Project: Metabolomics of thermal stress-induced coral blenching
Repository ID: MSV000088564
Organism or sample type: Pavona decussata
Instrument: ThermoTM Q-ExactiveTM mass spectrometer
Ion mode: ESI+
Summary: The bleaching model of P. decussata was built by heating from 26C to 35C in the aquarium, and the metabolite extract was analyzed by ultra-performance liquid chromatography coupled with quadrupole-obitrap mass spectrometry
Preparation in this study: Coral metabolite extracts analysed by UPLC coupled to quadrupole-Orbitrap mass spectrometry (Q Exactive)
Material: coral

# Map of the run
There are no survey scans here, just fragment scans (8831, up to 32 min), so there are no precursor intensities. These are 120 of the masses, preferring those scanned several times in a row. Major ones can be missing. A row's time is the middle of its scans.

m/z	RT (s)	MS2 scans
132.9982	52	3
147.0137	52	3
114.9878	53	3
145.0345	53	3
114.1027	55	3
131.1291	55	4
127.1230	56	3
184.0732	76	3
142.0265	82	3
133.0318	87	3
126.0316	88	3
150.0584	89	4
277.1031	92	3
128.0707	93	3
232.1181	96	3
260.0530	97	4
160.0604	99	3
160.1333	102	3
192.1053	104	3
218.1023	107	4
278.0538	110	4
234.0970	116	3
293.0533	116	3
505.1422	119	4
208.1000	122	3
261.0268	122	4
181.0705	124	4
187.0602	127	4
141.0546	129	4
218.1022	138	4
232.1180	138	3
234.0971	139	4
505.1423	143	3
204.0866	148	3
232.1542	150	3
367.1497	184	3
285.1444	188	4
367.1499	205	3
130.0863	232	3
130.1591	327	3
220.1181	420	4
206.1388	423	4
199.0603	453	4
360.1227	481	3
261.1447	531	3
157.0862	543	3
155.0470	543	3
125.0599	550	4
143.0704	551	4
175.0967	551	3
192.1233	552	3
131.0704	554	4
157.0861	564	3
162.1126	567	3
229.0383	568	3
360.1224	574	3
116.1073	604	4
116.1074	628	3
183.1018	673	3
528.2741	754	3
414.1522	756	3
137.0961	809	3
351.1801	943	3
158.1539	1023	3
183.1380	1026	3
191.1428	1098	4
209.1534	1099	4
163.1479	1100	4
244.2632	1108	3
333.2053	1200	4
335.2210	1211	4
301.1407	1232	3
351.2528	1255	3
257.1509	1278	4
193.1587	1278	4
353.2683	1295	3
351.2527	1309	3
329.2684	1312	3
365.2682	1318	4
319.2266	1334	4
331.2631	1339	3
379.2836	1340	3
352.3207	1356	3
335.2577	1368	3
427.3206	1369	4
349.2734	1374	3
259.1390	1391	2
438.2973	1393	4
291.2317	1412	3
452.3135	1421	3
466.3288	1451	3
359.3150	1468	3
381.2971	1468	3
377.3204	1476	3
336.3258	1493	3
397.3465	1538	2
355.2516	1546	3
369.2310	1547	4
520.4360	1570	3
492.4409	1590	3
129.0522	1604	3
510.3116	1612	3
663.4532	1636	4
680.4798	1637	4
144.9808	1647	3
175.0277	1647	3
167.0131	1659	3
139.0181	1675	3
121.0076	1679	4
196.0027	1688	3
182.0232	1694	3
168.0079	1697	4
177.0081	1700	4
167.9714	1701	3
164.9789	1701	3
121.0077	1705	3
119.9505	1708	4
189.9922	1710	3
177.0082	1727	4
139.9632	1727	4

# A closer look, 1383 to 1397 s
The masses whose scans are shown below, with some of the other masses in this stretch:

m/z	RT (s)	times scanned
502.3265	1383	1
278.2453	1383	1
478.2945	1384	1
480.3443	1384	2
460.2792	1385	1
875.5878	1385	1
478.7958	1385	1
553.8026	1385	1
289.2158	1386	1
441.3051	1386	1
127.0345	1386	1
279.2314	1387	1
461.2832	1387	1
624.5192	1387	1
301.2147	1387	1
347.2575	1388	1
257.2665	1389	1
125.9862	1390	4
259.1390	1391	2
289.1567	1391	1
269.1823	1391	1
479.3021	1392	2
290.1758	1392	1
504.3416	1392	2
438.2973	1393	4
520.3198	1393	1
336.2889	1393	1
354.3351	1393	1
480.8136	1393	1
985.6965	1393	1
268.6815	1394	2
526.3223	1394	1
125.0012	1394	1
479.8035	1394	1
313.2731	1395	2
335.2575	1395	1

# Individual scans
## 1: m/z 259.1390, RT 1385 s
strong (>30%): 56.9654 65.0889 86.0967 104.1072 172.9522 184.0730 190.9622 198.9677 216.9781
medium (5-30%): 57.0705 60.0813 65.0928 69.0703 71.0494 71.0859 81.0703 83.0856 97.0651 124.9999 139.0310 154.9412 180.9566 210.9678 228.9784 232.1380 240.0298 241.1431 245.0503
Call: Low-mass fragments fit 104.1072 C5H14NO+, 86.0967 C5H12N+, 60.0813 C3H10N+, 57.0705 C4H9+. Commonly read as 104.1072 (choline), though other structures fit.

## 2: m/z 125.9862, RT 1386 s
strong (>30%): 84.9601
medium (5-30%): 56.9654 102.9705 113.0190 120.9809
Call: Likely calcium adduct ion: CaC3H4NO2+.

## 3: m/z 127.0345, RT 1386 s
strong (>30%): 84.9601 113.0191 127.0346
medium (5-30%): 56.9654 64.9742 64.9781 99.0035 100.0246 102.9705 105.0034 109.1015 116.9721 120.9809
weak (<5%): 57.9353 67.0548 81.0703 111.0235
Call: Precursor loses C2H4 to 99.0035.

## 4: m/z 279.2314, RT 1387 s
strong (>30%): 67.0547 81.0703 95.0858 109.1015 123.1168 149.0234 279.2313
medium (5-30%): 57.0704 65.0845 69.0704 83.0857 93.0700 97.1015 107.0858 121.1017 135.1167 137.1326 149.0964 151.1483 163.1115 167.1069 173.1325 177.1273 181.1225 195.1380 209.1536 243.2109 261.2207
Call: Tentatively the lipid FA 18:2;O (C18H32O3, [M+H-H2O]+).

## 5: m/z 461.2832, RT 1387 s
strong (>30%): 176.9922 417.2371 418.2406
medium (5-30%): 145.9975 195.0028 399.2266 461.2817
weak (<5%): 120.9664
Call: Likely the lipid LPE O-16:1 (C21H44NO6P, [M+Na]+). What was isolated is the M+1 isotope of that ion.

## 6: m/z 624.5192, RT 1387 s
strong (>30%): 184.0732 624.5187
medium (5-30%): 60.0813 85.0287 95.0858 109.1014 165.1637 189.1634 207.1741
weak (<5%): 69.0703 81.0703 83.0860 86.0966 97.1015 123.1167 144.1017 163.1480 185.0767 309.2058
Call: Low-mass fragments fit 165.1637 C12H21+, 109.1014 C8H13+, 95.0858 C7H11+, 85.0287 C4H5O2+, 60.0813 C3H10N+. Commonly read as 85.0287 (the acylcarnitine marker), though other structures fit.

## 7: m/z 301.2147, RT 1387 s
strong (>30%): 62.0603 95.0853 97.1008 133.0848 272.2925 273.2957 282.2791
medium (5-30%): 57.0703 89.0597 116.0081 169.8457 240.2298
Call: Composition C18H30NaO2+; not identified further. Another ion of the same compound would help confirm this.

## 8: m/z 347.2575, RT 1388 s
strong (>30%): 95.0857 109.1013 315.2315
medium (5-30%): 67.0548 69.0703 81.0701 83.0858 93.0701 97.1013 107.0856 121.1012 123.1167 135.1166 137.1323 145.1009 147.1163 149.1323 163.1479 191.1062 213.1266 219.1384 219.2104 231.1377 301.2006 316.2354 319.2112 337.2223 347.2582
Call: Peaks explained: 315.2315 C21H31O2+, 163.1479 C12H19+, 149.1323 C11H17+, 123.1167 C9H15+, 109.1013 C8H13+, 95.0857 C7H11+. Likely formula C22H34O3 ([M+H]+, ion C22H35O3+).
Chance of each structure for C22H34O3 [M+H]+:
  Volemolide, COC12CCC3(C)C(CCC3C(C)C=CC(C)C(C)C)C1=CC(=O)O2 39%
  Demethylincisterol A5, CC(=CC(C)C1CCC2C3=CC(=O)OC3(O)CCC21C)C(C)C(C)C 4%
  CC(C)C(C)C=CC(C)C1CCCC2C3=CC(=O)OC3(O)CCC21C 4%
  not listed 53%

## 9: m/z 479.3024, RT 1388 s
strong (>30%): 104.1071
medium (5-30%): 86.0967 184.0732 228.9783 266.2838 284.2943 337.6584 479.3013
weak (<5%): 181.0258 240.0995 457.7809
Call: Low-mass fragments fit 104.1071 C5H14NO+, 86.0967 C5H12N+. Commonly read as 104.1071 (choline), though other structures fit.

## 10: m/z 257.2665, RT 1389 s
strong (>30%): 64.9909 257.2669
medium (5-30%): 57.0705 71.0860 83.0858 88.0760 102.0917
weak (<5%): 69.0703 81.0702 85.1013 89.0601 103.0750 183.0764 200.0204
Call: Tentative composition C16H34NO+. What was isolated is the M+1 isotope of that ion.

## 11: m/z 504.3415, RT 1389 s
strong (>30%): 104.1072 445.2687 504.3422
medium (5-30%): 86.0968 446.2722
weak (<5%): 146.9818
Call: Tentatively the lipid LPC O-16:0 (C24H52NO6P, [M+Na]+).

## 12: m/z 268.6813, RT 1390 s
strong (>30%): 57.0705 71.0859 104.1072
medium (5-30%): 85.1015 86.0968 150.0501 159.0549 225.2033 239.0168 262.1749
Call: Low-mass fragments fit 57.0705 C4H9+.

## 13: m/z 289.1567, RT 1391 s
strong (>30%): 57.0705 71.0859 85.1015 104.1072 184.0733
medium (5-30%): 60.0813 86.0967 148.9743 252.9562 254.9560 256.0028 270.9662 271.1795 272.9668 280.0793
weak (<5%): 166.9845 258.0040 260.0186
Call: Low-mass fragments fit 104.1072 C5H14NO+, 86.0967 C5H12N+, 85.1015 C6H13+, 71.0859 C5H11+, 57.0705 C4H9+. Commonly read as 104.1072 (choline), though other structures fit.

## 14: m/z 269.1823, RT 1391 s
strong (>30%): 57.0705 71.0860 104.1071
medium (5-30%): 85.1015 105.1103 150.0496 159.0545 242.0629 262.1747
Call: Low-mass fragments fit 104.1071 C5H14NO+, 85.1015 C6H13+, 71.0860 C5H11+, 57.0705 C4H9+. Commonly read as 104.1071 (choline), though other structures fit.

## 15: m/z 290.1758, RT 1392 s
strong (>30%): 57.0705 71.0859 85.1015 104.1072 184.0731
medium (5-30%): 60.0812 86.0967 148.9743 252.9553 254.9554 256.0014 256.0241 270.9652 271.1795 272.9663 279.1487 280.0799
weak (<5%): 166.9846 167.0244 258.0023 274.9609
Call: Formula candidates: C17H24NO3+ 0.37. Low-mass fragments fit 104.1072 C5H14NO+, 86.0967 C5H12N+, 85.1015 C6H13+, 71.0859 C5H11+, 57.0705 C4H9+. Commonly read as 104.1072 (choline), though other structures fit.

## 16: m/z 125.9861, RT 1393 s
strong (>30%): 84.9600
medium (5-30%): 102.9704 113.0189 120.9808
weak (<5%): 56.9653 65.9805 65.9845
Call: Likely calcium adduct ion: CaC3H4NO2+.

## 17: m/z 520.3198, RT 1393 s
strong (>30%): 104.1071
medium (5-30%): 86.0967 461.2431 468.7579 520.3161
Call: Formula candidates: C36H42NO2+ 0.12. Low-mass fragments fit 104.1071 C5H14NO+, 86.0967 C5H12N+. Commonly read as 104.1071 (choline), though other structures fit.

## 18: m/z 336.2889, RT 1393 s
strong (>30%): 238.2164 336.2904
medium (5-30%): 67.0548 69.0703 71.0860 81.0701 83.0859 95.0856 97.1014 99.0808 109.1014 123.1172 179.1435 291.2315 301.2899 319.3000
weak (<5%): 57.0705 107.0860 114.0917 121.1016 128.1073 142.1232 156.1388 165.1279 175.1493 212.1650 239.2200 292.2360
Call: Likely formula C21H37NO2 ([M+H]+, ion C21H38NO2+).

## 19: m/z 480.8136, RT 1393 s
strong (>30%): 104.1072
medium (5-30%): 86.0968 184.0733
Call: Low-mass fragments fit 104.1072 C5H14NO+, 86.0968 C5H12N+. Commonly read as 104.1072 (choline), though other structures fit.

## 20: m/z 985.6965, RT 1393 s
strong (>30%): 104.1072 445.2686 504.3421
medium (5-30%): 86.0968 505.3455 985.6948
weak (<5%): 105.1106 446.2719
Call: Appears at about the same time as scan 11, and the two masses fit one molecule, C24H52NO6P, as [M+Na]+ there and [2M+Na]+ here. That would make the ion C48H104N2NaO12P2+.

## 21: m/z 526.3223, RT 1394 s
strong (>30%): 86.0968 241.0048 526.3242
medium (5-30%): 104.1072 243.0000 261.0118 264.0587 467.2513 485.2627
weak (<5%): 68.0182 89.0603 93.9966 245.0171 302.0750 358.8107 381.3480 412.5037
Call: Appears at about the same time as scan 11, and the two masses fit one molecule, C24H52NO6P, as [M+Na]+ there and [M+2Na-H]+ here. From this scan alone: Precursor loses C3H9N to 467.2513. Low-mass fragments fit 104.1072 C5H14NO+, 89.0603 C4H9O2+, 86.0968 C5H12N+. Commonly read as 104.1072 (choline), 86.0968 (leucine or isoleucine immonium), though other structures fit.

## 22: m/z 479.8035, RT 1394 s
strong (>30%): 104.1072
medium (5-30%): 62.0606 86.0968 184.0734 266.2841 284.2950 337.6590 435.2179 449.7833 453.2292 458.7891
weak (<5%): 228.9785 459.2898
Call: Low-mass fragments fit 104.1072 C5H14NO+, 86.0968 C5H12N+, 62.0606 C2H8NO+. Commonly read as 104.1072 (choline), though other structures fit.

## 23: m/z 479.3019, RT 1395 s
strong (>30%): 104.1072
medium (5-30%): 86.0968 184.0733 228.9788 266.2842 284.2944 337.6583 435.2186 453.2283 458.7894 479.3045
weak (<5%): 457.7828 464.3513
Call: Low-mass fragments fit 104.1072 C5H14NO+, 86.0968 C5H12N+. Commonly read as 104.1072 (choline), though other structures fit.

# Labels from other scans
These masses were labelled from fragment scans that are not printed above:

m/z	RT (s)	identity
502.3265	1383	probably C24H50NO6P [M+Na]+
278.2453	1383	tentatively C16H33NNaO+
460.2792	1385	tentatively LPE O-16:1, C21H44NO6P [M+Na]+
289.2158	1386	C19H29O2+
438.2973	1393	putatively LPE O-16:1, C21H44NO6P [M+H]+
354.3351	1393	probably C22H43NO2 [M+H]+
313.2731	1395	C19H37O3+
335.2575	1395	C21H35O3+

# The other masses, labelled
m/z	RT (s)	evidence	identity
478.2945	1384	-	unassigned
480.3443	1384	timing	probably [M+H]+ of the molecule that gives 502.3265 (C24H50NO6P)
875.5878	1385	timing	probably [2M+H]+ of the molecule that gives 460.2792 (tentatively LPE O-16:1)
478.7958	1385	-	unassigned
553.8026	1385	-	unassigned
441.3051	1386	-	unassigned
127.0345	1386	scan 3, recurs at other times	unassigned (perhaps background, or a peak's tail)
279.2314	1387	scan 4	tentatively FA 18:2;O, C18H32O3 [M+H-H2O]+
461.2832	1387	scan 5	perhaps an isotope peak of C21H44NNaO6P+
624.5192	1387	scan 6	unassigned
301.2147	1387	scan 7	probably C18H30NaO2+
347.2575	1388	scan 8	probably C22H34O3 [M+H]+
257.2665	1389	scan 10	perhaps an isotope peak of C16H34NO+
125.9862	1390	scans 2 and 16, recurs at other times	probably a calcium adduct ion (perhaps background, or a peak's tail)
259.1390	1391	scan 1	unassigned
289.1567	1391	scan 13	unassigned
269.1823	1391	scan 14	unassigned
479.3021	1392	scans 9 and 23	unassigned
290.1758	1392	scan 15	unassigned
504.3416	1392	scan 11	tentatively LPC O-16:0, C24H52NO6P [M+Na]+
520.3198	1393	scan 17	unassigned
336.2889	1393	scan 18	probably C21H37NO2 [M+H]+
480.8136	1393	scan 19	unassigned
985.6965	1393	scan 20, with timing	probably [2M+Na]+ of the molecule that gives 504.3416 (tentatively LPC O-16:0)
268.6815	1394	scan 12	unassigned
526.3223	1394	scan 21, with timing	probably [M+2Na-H]+ of the molecule that gives 504.3416 (tentatively LPC O-16:0)
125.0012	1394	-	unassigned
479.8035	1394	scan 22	unassigned

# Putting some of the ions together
- At 1383 s, 2 masses probably come from one molecule, C24H50NO6P: 502.3265 [M+Na]+ and 480.3443 [M+H]+.
- At 1385 s, 2 masses probably come from one molecule, tentatively LPE O-16:1 (C21H44NO6P): 460.2792 [M+Na]+ and 875.5878 [2M+H]+.
- At 1392 s, 3 masses probably come from one molecule, tentatively LPC O-16:0 (C24H52NO6P): 504.3416 [M+Na]+, 526.3223 [M+2Na-H]+ and 985.6965 [2M+Na]+.